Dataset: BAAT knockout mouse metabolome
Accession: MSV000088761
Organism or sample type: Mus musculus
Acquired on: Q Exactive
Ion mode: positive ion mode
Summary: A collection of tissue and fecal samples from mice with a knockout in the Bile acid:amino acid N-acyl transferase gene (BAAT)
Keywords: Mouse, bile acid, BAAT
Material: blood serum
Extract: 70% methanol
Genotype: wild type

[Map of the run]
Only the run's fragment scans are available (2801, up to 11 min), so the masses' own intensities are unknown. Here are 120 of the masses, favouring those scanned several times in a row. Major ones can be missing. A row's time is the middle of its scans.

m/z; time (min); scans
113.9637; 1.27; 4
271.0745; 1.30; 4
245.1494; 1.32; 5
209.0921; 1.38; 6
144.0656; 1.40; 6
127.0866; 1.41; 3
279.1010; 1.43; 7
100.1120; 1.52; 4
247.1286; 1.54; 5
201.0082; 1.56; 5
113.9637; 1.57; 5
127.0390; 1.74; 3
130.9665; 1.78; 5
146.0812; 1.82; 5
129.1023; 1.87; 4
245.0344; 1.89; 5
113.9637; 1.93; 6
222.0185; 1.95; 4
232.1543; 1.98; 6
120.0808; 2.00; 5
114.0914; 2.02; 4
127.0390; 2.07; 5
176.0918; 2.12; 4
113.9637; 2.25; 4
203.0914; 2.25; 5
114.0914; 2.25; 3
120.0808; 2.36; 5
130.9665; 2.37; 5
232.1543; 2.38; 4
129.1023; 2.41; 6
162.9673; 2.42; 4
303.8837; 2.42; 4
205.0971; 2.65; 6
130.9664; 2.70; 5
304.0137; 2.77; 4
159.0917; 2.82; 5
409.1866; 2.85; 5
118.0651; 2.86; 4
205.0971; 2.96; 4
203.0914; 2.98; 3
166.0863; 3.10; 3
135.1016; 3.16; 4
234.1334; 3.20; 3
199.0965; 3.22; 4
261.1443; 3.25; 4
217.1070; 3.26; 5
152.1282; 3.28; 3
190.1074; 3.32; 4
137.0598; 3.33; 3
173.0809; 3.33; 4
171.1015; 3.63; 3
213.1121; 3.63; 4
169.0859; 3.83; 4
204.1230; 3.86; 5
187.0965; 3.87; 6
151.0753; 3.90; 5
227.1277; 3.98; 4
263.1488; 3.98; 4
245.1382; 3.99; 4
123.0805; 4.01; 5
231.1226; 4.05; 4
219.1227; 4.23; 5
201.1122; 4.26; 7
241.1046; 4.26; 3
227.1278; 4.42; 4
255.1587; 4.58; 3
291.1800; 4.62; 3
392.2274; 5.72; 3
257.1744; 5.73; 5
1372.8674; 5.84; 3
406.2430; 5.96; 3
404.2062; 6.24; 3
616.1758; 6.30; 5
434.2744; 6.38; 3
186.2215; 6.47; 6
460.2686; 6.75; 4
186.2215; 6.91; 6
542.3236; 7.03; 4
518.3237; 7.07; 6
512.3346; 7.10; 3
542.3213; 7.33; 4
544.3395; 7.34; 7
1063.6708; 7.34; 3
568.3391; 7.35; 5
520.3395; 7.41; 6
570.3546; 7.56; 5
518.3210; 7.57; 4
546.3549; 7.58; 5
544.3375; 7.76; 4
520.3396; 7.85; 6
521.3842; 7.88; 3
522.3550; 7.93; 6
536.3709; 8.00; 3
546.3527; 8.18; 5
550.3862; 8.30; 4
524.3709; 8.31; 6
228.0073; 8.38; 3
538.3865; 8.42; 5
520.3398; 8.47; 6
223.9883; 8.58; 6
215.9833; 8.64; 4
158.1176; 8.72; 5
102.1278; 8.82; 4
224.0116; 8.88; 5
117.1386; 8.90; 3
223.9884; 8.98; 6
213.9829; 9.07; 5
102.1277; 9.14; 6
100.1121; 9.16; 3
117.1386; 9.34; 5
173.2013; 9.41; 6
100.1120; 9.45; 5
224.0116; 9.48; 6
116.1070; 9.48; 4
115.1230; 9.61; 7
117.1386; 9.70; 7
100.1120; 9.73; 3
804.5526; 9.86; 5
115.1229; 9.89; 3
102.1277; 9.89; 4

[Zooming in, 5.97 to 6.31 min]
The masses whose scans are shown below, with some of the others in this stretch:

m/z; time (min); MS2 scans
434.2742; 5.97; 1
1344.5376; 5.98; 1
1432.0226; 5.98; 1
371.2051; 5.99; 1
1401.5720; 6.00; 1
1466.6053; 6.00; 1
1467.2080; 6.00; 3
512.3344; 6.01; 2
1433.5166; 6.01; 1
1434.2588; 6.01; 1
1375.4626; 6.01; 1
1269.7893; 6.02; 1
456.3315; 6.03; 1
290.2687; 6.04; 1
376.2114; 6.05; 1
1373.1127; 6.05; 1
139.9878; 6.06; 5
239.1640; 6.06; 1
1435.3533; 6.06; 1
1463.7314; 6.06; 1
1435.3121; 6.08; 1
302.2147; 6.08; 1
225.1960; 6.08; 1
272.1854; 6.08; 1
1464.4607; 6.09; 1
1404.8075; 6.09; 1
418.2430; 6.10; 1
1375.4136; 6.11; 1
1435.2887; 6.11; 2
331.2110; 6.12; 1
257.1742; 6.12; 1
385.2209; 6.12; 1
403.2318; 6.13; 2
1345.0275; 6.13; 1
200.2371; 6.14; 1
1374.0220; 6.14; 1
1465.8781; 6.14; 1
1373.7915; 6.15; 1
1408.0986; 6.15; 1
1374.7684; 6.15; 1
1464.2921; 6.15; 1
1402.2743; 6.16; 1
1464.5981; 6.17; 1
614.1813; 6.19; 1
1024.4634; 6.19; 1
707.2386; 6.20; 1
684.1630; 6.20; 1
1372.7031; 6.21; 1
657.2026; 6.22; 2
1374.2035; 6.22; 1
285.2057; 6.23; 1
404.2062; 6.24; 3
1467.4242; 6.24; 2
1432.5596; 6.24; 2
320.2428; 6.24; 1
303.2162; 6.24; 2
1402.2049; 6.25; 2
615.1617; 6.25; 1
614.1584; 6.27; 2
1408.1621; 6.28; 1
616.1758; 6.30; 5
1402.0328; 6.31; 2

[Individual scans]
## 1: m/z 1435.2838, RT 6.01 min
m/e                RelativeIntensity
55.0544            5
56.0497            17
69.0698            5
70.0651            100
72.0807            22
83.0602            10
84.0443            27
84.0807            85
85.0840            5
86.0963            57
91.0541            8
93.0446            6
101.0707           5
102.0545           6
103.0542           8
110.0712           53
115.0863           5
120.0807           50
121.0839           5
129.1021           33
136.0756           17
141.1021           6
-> Fragments with one fitting formula: 141.1021 C7H13N2O+, 136.0756 C8H10NO+, 129.1021 C6H13N2O+, 120.0807 C8H10N+, 115.0863 C5H11N2O+, 110.0712 C5H8N3+, 103.0542 C8H7+, 102.0545 C4H8NO2+, 101.0707 C4H9N2O+, 93.0446 C5H5N2+, 91.0541 C7H7+, 86.0963 C5H12N+, 84.0807 C5H10N+, 84.0443 C4H6NO+, 83.0602 C4H7N2+, 72.0807 C4H10N+, 70.0651 C4H8N+, 56.0497 C3H6N+, 55.0544 C4H7+. Possible markers: 136.0756 (tyrosine immonium), 120.0807 (phenylalanine immonium), 110.0712 (histidine immonium). Formula: undetermined. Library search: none.

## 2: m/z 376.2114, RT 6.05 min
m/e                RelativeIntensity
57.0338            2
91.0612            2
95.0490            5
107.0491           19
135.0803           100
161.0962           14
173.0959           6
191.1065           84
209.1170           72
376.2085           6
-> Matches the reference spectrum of Bisphenol A (2,3-dihydroxypropyl) glycidyl ether. Formula C21H26O5, ion [M+NH4]+, structure CC(C)(c1ccc(OCC(O)CO)cc1)c1ccc(OCC2CO2)cc1.
Annotated peaks:
376.2085 = precursor
209.1170 = C12H17O3+ (piece *C(C)(C)c1ccc(OCC(O)CO)cc1)
191.1065 = C12H15O2+ (piece *C(C)(C)c1ccc(OCC2CO2)cc1)
173.0959 = C12H13O+
161.0962 = C11H13O+
135.0803 = C9H11O+

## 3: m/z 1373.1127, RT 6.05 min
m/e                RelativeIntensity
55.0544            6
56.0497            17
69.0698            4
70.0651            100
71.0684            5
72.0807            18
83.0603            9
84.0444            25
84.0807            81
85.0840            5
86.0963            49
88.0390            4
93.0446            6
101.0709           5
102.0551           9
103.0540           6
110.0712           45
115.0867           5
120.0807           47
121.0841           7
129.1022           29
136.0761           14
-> Fragments with one fitting formula: 136.0761 C8H10NO+, 129.1022 C6H13N2O+, 120.0807 C8H10N+, 110.0712 C5H8N3+, 103.0540 C8H7+, 102.0551 C4H8NO2+, 93.0446 C5H5N2+, 86.0963 C5H12N+, 84.0807 C5H10N+, 84.0444 C4H6NO+, 83.0603 C4H7N2+, 72.0807 C4H10N+, 70.0651 C4H8N+, 56.0497 C3H6N+, 55.0544 C4H7+. Possible markers: 120.0807 (phenylalanine immonium), 110.0712 (histidine immonium), 86.0963 (leucine or isoleucine immonium). Formula: undetermined. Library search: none.

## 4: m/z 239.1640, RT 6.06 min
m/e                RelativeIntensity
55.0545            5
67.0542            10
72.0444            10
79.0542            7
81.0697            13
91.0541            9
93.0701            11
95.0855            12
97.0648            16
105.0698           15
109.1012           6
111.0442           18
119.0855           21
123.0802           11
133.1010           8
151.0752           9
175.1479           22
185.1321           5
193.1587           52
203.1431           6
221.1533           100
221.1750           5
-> Tentatively 3,4-Dimethyl-5-pentyl-2-furanpropanoic acid, CCCCCc1oc(CCC(=O)O)c(C)c1C (C14H22O3, [M+H]+). Estimated probability 0.57.
Candidates for C14H22O3 [M+H]+, with the chance of each:
0.57 3,4-Dimethyl-5-pentyl-2-furanpropanoic acid, CCCCCc1oc(CCC(=O)O)c(C)c1C
0.43 other
Annotated peaks:
221.1533 = C14H21O2+ (H2O lost)
203.1431 = C14H19O+ (2 H2O lost)
193.1587 = C13H21O+ (CH2O2 lost)
185.1321 = C14H17+ (3 H2O lost)
175.1479 = C13H19+ (CH2O2 + H2O lost)
151.0752 = C9H11O2+ (C5H12O lost)
133.1010 = C10H13+
123.0802 = C8H11O+
119.0855 = C9H11+
111.0442 = C6H7O2+
109.1012 = C8H13+
105.0698 = C8H9+
97.0648 = C6H9O+
95.0855 = C7H11+
93.0701 = C7H9+
91.0541 = C7H7+
81.0697 = C6H9+
79.0542 = C6H7+
67.0542 = C5H7+
55.0545 = C4H7+

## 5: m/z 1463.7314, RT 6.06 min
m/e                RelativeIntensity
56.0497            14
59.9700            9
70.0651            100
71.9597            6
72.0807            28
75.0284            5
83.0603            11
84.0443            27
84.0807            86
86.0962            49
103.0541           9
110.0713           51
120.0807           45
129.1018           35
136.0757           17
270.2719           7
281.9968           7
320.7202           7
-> Fragments with one fitting formula: 136.0757 C8H10NO+, 129.1018 C6H13N2O+, 120.0807 C8H10N+, 110.0713 C5H8N3+, 103.0541 C8H7+, 86.0962 C5H12N+, 84.0807 C5H10N+, 84.0443 C4H6NO+, 83.0603 C4H7N2+, 72.0807 C4H10N+, 70.0651 C4H8N+, 56.0497 C3H6N+. Possible markers: 136.0757 (tyrosine immonium), 120.0807 (phenylalanine immonium), 110.0713 (histidine immonium). Formula: undetermined. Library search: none.

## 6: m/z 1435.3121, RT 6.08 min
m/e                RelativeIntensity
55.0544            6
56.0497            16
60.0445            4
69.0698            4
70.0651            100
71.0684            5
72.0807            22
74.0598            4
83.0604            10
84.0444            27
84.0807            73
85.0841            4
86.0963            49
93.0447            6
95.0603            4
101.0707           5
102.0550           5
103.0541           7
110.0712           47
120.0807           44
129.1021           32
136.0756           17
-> Fragments with one fitting formula: 136.0756 C8H10NO+, 129.1021 C6H13N2O+, 120.0807 C8H10N+, 110.0712 C5H8N3+, 103.0541 C8H7+, 102.0550 C4H8NO2+, 101.0707 C4H9N2O+, 93.0447 C5H5N2+, 86.0963 C5H12N+, 84.0807 C5H10N+, 84.0444 C4H6NO+, 83.0604 C4H7N2+, 72.0807 C4H10N+, 70.0651 C4H8N+, 56.0497 C3H6N+, 55.0544 C4H7+. Possible markers: 136.0756 (tyrosine immonium), 120.0807 (phenylalanine immonium), 110.0712 (histidine immonium). Formula: undetermined. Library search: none.

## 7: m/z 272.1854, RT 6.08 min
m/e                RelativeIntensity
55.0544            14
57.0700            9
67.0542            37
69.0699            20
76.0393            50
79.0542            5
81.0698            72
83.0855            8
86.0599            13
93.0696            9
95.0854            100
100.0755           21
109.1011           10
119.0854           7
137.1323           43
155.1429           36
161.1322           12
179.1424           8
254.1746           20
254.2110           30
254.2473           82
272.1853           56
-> A weak lead: FA 12:1;O amide of glycine, C14H25NO4, [M+H]+. Estimated probability 0.63.
Annotated peaks:
272.1853 = precursor
254.1746 = C14H24NO3+ (H2O lost)
179.1424 = C12H19O+ (C2H7NO3 lost)
161.1322 = C12H17+
155.1429 = C10H19O+
137.1323 = C10H17+
119.0854 = C9H11+
109.1011 = C8H13+
100.0755 = C5H10NO+
95.0854 = C7H11+
93.0696 = C7H9+
86.0599 = C4H8NO+
83.0855 = C6H11+
81.0698 = C6H9+
79.0542 = C6H7+
76.0393 = C2H6NO2+
69.0699 = C5H9+
67.0542 = C5H7+
57.0700 = C4H9+
55.0544 = C4H7+

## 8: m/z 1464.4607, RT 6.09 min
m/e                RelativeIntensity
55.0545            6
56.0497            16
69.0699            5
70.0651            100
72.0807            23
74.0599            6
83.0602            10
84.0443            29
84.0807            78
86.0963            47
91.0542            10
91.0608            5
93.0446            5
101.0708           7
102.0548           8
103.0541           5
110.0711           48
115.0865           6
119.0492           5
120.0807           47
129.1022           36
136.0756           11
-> Fragments with one fitting formula: 136.0756 C8H10NO+, 129.1022 C6H13N2O+, 120.0807 C8H10N+, 115.0865 C5H11N2O+, 110.0711 C5H8N3+, 102.0548 C4H8NO2+, 101.0708 C4H9N2O+, 91.0542 C7H7+, 86.0963 C5H12N+, 84.0807 C5H10N+, 84.0443 C4H6NO+, 83.0602 C4H7N2+, 74.0599 C3H8NO+, 72.0807 C4H10N+, 70.0651 C4H8N+, 56.0497 C3H6N+, 55.0545 C4H7+. Possible markers: 120.0807 (phenylalanine immonium), 110.0711 (histidine immonium), 86.0963 (leucine or isoleucine immonium). Formula: undetermined. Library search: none.

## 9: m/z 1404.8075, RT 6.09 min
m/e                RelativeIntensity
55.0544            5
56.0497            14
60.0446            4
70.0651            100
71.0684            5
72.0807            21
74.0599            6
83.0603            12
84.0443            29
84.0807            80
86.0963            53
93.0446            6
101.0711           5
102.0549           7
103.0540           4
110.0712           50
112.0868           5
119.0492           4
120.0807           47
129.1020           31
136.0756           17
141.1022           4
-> Fragments with one fitting formula: 136.0756 C8H10NO+, 129.1020 C6H13N2O+, 120.0807 C8H10N+, 110.0712 C5H8N3+, 102.0549 C4H8NO2+, 101.0711 C4H9N2O+, 93.0446 C5H5N2+, 86.0963 C5H12N+, 84.0807 C5H10N+, 84.0443 C4H6NO+, 83.0603 C4H7N2+, 74.0599 C3H8NO+, 72.0807 C4H10N+, 70.0651 C4H8N+, 56.0497 C3H6N+. Possible markers: 136.0756 (tyrosine immonium), 120.0807 (phenylalanine immonium), 110.0712 (histidine immonium). Formula: undetermined. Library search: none.

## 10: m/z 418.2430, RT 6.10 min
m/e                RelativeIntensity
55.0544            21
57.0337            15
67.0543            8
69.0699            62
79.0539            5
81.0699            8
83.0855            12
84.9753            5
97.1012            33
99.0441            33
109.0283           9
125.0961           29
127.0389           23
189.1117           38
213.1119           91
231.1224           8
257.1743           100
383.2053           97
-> Likely formula C20H32O8 ([M+NH4]+, ion C20H36NO8+). Estimated probability 0.98.
Annotated peaks:
383.2053 = C20H31O7+ (H2O + NH3 lost)
257.1743 = C14H25O4+
231.1224 = C11H19O5+
213.1119 = C11H17O4+
189.1117 = C9H17O4+
127.0389 = C6H7O3+
125.0961 = C8H13O+
109.0283 = C6H5O2+
99.0441 = C5H7O2+
97.1012 = C7H13+
83.0855 = C6H11+
81.0699 = C6H9+
79.0539 = C6H7+
69.0699 = C5H9+
67.0543 = C5H7+
57.0337 = C3H5O+
55.0544 = C4H7+

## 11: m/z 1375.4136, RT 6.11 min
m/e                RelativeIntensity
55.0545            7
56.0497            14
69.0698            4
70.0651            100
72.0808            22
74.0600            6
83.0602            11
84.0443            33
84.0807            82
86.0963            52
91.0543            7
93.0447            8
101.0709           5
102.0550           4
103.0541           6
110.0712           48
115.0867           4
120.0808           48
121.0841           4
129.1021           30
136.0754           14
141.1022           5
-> Fragments with one fitting formula: 136.0754 C8H10NO+, 129.1021 C6H13N2O+, 120.0808 C8H10N+, 110.0712 C5H8N3+, 103.0541 C8H7+, 101.0709 C4H9N2O+, 93.0447 C5H5N2+, 91.0543 C7H7+, 86.0963 C5H12N+, 84.0807 C5H10N+, 84.0443 C4H6NO+, 83.0602 C4H7N2+, 74.0600 C3H8NO+, 72.0808 C4H10N+, 70.0651 C4H8N+, 56.0497 C3H6N+, 55.0545 C4H7+. Possible markers: 120.0808 (phenylalanine immonium), 110.0712 (histidine immonium), 86.0963 (leucine or isoleucine immonium). Formula: undetermined. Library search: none.

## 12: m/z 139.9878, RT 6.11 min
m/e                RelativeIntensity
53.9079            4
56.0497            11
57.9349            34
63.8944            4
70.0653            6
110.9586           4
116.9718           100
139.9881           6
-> Likely inorganic or metal-containing ion. Estimated probability 0.80.

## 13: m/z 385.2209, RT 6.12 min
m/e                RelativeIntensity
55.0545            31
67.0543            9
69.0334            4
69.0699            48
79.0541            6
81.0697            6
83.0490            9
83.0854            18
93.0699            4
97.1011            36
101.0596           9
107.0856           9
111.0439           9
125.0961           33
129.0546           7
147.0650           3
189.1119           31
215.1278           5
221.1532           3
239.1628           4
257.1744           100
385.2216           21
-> Ion formula probably C20H33O7+. This ion alone may not settle the call. Estimated probability 0.79.
Annotated peaks:
385.2216 = precursor
257.1744 = C14H25O4+
215.1278 = C11H19O4+
189.1119 = C9H17O4+
129.0546 = C6H9O3+
125.0961 = C8H13O+
111.0439 = C6H7O2+
107.0856 = C8H11+
101.0596 = C5H9O2+
97.1011 = C7H13+
93.0699 = C7H9+
83.0854 = C6H11+
83.0490 = C5H7O+
81.0697 = C6H9+
79.0541 = C6H7+
69.0699 = C5H9+
67.0543 = C5H7+
55.0545 = C4H7+

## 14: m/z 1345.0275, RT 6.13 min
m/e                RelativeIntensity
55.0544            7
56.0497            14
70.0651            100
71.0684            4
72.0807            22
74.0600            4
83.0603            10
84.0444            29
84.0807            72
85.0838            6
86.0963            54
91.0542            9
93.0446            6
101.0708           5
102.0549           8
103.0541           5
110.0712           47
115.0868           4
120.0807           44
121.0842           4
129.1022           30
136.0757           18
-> Fragments with one fitting formula: 136.0757 C8H10NO+, 129.1022 C6H13N2O+, 120.0807 C8H10N+, 110.0712 C5H8N3+, 102.0549 C4H8NO2+, 101.0708 C4H9N2O+, 93.0446 C5H5N2+, 91.0542 C7H7+, 86.0963 C5H12N+, 84.0807 C5H10N+, 84.0444 C4H6NO+, 83.0603 C4H7N2+, 72.0807 C4H10N+, 70.0651 C4H8N+, 56.0497 C3H6N+, 55.0544 C4H7+. Possible markers: 136.0757 (tyrosine immonium), 120.0807 (phenylalanine immonium), 110.0712 (histidine immonium). Formula: undetermined. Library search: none.

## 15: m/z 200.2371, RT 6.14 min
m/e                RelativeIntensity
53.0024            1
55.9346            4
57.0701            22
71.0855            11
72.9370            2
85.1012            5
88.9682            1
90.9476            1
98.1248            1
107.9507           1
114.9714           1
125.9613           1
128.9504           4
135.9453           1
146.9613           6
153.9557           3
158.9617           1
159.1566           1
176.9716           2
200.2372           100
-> Ion formula C13H30N+; adduct and structure open. Estimated probability 0.96. Likely class: Organonitrogen compounds. A better scan would help confirm this.
Annotated peaks:
200.2372 = precursor
85.1012 = C6H13+
71.0855 = C5H11+
57.0701 = C4H9+

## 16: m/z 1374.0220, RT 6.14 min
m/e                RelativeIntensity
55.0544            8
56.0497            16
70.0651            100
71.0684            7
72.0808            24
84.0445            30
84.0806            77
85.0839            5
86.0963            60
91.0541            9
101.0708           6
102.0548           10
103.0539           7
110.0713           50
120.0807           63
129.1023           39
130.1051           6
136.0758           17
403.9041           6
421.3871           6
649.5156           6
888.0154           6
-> Fragments with one fitting formula: 136.0758 C8H10NO+, 129.1023 C6H13N2O+, 120.0807 C8H10N+, 110.0713 C5H8N3+, 103.0539 C8H7+, 102.0548 C4H8NO2+, 101.0708 C4H9N2O+, 91.0541 C7H7+, 86.0963 C5H12N+, 84.0806 C5H10N+, 84.0445 C4H6NO+, 72.0808 C4H10N+, 70.0651 C4H8N+, 56.0497 C3H6N+, 55.0544 C4H7+. Possible markers: 136.0758 (tyrosine immonium), 120.0807 (phenylalanine immonium), 110.0713 (histidine immonium). Formula: undetermined. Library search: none.

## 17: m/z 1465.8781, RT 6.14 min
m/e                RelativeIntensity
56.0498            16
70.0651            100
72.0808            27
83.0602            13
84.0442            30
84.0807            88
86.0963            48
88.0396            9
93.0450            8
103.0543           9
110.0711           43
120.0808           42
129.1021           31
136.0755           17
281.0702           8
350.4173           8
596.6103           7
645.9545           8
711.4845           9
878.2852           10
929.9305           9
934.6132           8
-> Fragments with one fitting formula: 136.0755 C8H10NO+, 129.1021 C6H13N2O+, 120.0808 C8H10N+, 110.0711 C5H8N3+, 103.0543 C8H7+, 93.0450 C5H5N2+, 88.0396 C3H6NO2+, 86.0963 C5H12N+, 84.0807 C5H10N+, 84.0442 C4H6NO+, 83.0602 C4H7N2+, 72.0808 C4H10N+, 70.0651 C4H8N+, 56.0498 C3H6N+. Possible markers: 136.0755 (tyrosine immonium), 120.0808 (phenylalanine immonium), 110.0711 (histidine immonium). Formula: undetermined. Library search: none.

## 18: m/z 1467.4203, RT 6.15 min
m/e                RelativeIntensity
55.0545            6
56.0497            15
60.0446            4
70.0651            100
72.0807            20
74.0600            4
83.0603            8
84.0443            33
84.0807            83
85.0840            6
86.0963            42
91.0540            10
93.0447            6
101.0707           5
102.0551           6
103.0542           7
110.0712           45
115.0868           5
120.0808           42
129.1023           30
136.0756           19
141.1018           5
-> Fragments with one fitting formula: 136.0756 C8H10NO+, 129.1023 C6H13N2O+, 120.0808 C8H10N+, 115.0868 C5H11N2O+, 110.0712 C5H8N3+, 103.0542 C8H7+, 102.0551 C4H8NO2+, 101.0707 C4H9N2O+, 93.0447 C5H5N2+, 91.0540 C7H7+, 86.0963 C5H12N+, 84.0807 C5H10N+, 84.0443 C4H6NO+, 83.0603 C4H7N2+, 72.0807 C4H10N+, 70.0651 C4H8N+, 56.0497 C3H6N+, 55.0545 C4H7+. Possible markers: 136.0756 (tyrosine immonium), 120.0808 (phenylalanine immonium), 110.0712 (histidine immonium). Formula: undetermined. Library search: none.

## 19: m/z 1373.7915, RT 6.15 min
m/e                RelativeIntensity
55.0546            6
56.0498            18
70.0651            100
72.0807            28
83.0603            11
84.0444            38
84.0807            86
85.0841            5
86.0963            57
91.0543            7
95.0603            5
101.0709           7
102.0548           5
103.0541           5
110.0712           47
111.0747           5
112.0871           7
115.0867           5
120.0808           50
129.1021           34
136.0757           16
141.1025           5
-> Fragments with one fitting formula: 136.0757 C8H10NO+, 129.1021 C6H13N2O+, 120.0808 C8H10N+, 112.0871 C5H10N3+, 110.0712 C5H8N3+, 103.0541 C8H7+, 102.0548 C4H8NO2+, 101.0709 C4H9N2O+, 91.0543 C7H7+, 86.0963 C5H12N+, 84.0807 C5H10N+, 84.0444 C4H6NO+, 83.0603 C4H7N2+, 72.0807 C4H10N+, 70.0651 C4H8N+, 56.0498 C3H6N+, 55.0546 C4H7+. Possible markers: 136.0757 (tyrosine immonium), 120.0808 (phenylalanine immonium), 110.0712 (histidine immonium). Formula: undetermined. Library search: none.

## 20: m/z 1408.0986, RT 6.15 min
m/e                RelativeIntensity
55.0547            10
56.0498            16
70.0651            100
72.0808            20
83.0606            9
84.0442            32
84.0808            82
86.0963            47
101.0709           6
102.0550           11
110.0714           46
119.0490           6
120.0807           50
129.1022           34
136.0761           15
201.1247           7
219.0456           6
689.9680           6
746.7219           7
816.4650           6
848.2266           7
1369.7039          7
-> Fragments with one fitting formula: 129.1022 C6H13N2O+, 120.0807 C8H10N+, 110.0714 C5H8N3+, 102.0550 C4H8NO2+, 101.0709 C4H9N2O+, 86.0963 C5H12N+, 84.0808 C5H10N+, 84.0442 C4H6NO+, 83.0606 C4H7N2+, 72.0808 C4H10N+, 70.0651 C4H8N+, 56.0498 C3H6N+, 55.0547 C4H7+. Possible markers: 120.0807 (phenylalanine immonium), 110.0714 (histidine immonium), 86.0963 (leucine or isoleucine immonium). Formula: undetermined. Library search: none.

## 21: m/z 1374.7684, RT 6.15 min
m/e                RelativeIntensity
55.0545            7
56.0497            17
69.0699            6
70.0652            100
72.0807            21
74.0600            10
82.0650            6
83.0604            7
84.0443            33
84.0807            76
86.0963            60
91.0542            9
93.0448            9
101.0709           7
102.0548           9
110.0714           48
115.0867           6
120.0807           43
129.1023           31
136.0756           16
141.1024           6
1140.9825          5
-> Fragments with one fitting formula: 141.1024 C7H13N2O+, 136.0756 C8H10NO+, 129.1023 C6H13N2O+, 120.0807 C8H10N+, 115.0867 C5H11N2O+, 110.0714 C5H8N3+, 102.0548 C4H8NO2+, 101.0709 C4H9N2O+, 93.0448 C5H5N2+, 91.0542 C7H7+, 86.0963 C5H12N+, 84.0807 C5H10N+, 84.0443 C4H6NO+, 83.0604 C4H7N2+, 82.0650 C5H8N+, 74.0600 C3H8NO+, 72.0807 C4H10N+, 70.0652 C4H8N+, 69.0699 C5H9+, 56.0497 C3H6N+, 55.0545 C4H7+. Possible markers: 136.0756 (tyrosine immonium), 120.0807 (phenylalanine immonium), 110.0714 (histidine immonium). Formula: undetermined. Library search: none.

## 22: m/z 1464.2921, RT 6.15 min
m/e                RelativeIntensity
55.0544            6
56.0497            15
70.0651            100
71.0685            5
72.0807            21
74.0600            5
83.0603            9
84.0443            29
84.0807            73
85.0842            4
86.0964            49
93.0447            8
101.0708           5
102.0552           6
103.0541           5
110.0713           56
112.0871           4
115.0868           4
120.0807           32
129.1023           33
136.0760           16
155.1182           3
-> Fragments with one fitting formula: 136.0760 C8H10NO+, 129.1023 C6H13N2O+, 120.0807 C8H10N+, 110.0713 C5H8N3+, 103.0541 C8H7+, 102.0552 C4H8NO2+, 93.0447 C5H5N2+, 86.0964 C5H12N+, 84.0807 C5H10N+, 84.0443 C4H6NO+, 83.0603 C4H7N2+, 74.0600 C3H8NO+, 72.0807 C4H10N+, 70.0651 C4H8N+, 56.0497 C3H6N+, 55.0544 C4H7+. Possible markers: 136.0760 (tyrosine immonium), 120.0807 (phenylalanine immonium), 110.0713 (histidine immonium). Formula: undetermined. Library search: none.

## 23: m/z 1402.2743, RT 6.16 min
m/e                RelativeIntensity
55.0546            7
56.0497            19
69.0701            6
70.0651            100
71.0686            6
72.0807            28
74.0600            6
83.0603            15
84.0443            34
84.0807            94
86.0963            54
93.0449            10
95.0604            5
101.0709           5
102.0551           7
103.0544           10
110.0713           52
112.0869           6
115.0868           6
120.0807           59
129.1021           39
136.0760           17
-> Fragments with one fitting formula: 136.0760 C8H10NO+, 129.1021 C6H13N2O+, 120.0807 C8H10N+, 115.0868 C5H11N2O+, 112.0869 C5H10N3+, 110.0713 C5H8N3+, 103.0544 C8H7+, 102.0551 C4H8NO2+, 101.0709 C4H9N2O+, 95.0604 C5H7N2+, 93.0449 C5H5N2+, 86.0963 C5H12N+, 84.0807 C5H10N+, 84.0443 C4H6NO+, 83.0603 C4H7N2+, 74.0600 C3H8NO+, 72.0807 C4H10N+, 70.0651 C4H8N+, 69.0701 C5H9+, 56.0497 C3H6N+, 55.0546 C4H7+. Possible markers: 136.0760 (tyrosine immonium), 120.0807 (phenylalanine immonium), 110.0713 (histidine immonium). Formula: undetermined. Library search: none.

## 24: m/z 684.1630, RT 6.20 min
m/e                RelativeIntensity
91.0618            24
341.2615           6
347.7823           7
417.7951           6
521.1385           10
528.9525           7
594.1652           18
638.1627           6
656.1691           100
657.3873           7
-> Neutral losses: CO to 656.1691. Formula: undetermined. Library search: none.

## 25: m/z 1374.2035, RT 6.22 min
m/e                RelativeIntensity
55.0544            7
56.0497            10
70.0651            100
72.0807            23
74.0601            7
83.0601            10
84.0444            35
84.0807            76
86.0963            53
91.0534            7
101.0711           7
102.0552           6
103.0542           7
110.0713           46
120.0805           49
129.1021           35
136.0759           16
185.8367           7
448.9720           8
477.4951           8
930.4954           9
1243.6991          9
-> Fragments with one fitting formula: 136.0759 C8H10NO+, 129.1021 C6H13N2O+, 120.0805 C8H10N+, 110.0713 C5H8N3+, 103.0542 C8H7+, 102.0552 C4H8NO2+, 101.0711 C4H9N2O+, 86.0963 C5H12N+, 84.0807 C5H10N+, 84.0444 C4H6NO+, 83.0601 C4H7N2+, 74.0601 C3H8NO+, 72.0807 C4H10N+, 70.0651 C4H8N+, 56.0497 C3H6N+, 55.0544 C4H7+. Possible markers: 136.0759 (tyrosine immonium), 120.0805 (phenylalanine immonium), 110.0713 (histidine immonium). Formula: undetermined. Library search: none.

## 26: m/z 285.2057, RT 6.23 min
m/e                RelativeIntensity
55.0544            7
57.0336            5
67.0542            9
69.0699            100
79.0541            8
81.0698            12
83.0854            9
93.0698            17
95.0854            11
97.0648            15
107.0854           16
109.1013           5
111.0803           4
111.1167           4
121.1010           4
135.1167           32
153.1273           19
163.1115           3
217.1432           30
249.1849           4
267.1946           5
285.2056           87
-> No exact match. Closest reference: FA 14:1 ([M+H]+ 227.2006), shifted by +58.0055 (+C2H2O2). 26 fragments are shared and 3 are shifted. So [M+H]+ of C16H28O4. Treat the relationship as a lead only.
Annotated peaks:
285.2056 = precursor
267.1946 = C16H27O3+ (H2O lost)
249.1849 = C16H25O2+ (2 H2O lost)
153.1273 = C10H17O+
135.1167 = C10H15+
121.1010 = C9H13+
111.1167 = C8H15+
111.0803 = C7H11O+
109.1013 = C8H13+
107.0854 = C8H11+
97.0648 = C6H9O+
95.0854 = C7H11+
93.0698 = C7H9+
83.0854 = C6H11+
81.0698 = C6H9+
79.0541 = C6H7+
69.0699 = C5H9+
67.0542 = C5H7+
57.0336 = C3H5O+
55.0544 = C4H7+

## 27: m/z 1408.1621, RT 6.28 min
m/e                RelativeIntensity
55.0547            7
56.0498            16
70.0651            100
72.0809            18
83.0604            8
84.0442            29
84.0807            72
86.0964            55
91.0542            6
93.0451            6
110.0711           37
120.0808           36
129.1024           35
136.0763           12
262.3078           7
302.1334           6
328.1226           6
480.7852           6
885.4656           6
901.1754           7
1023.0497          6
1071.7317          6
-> Fragments with one fitting formula: 129.1024 C6H13N2O+, 120.0808 C8H10N+, 110.0711 C5H8N3+, 93.0451 C5H5N2+, 91.0542 C7H7+, 86.0964 C5H12N+, 84.0807 C5H10N+, 84.0442 C4H6NO+, 83.0604 C4H7N2+, 72.0809 C4H10N+, 70.0651 C4H8N+, 56.0498 C3H6N+, 55.0547 C4H7+. Possible markers: 120.0808 (phenylalanine immonium), 110.0711 (histidine immonium), 86.0964 (leucine or isoleucine immonium). Formula: undetermined. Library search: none.

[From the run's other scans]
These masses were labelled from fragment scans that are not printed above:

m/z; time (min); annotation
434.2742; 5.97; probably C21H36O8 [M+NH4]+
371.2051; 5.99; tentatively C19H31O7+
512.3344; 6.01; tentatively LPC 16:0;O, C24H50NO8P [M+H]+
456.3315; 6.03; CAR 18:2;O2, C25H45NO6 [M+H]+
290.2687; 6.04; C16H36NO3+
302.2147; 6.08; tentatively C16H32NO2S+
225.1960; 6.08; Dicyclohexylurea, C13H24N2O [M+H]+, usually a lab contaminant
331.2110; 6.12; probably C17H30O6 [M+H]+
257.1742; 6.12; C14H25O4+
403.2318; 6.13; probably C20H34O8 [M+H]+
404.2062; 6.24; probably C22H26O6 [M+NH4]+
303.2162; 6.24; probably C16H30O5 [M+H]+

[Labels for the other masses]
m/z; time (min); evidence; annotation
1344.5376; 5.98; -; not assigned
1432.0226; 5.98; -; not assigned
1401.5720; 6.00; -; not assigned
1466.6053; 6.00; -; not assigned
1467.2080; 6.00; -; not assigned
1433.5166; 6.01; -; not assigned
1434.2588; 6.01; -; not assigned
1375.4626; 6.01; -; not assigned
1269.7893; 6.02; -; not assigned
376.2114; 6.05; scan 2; putatively Bisphenol A (2,3-dihydroxypropyl) glycidyl ether, C21H26O5 [M+NH4]+, usually a lab contaminant
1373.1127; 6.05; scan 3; not assigned
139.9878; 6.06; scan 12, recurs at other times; probably an inorganic or metal-containing ion (perhaps background, or a peak's tail)
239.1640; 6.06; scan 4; tentatively 3,4-Dimethyl-5-pentyl-2-furanpropanoic acid, C14H22O3 [M+H]+
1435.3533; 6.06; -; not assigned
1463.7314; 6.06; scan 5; not assigned
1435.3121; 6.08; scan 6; not assigned
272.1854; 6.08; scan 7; tentatively FA 12:1;O amide of glycine, C14H25NO4 [M+H]+
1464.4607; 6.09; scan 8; not assigned
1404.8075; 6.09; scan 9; not assigned
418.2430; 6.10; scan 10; probably C20H32O8 [M+NH4]+
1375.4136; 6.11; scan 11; not assigned
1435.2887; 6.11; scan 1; not assigned
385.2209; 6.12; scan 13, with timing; probably [M+H-H2O]+ of the molecule that gives 403.2318 (C20H34O8)
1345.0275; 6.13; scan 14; not assigned
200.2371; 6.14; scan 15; probably C13H30N+
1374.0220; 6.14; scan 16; not assigned
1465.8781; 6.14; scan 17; not assigned
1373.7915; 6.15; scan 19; not assigned
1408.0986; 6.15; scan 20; not assigned
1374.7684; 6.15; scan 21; not assigned
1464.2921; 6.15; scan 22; not assigned
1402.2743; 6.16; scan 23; not assigned
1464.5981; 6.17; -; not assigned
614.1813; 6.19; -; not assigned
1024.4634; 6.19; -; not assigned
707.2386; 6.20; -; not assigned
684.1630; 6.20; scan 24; not assigned
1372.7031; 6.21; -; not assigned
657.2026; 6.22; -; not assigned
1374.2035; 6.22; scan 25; not assigned
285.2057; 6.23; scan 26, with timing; probably [M+H-H2O]+ of the molecule that gives 303.2162 (C16H30O5)
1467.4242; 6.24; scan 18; not assigned
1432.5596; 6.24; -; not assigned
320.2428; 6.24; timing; probably [M+NH4]+ of the molecule that gives 303.2162 (C16H30O5)
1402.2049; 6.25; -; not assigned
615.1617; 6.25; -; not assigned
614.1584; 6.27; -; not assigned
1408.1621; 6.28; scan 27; not assigned
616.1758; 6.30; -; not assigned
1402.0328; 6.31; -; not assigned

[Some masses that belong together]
- At 6.13 min, 2 masses probably come from one molecule, C20H34O8: 403.2318 [M+H]+ and 385.2209 [M+H-H2O]+.
- At 6.24 min, 3 masses probably come from one molecule, C16H30O5: 303.2162 [M+H]+, 320.2428 [M+NH4]+ and 285.2057 [M+H-H2O]+.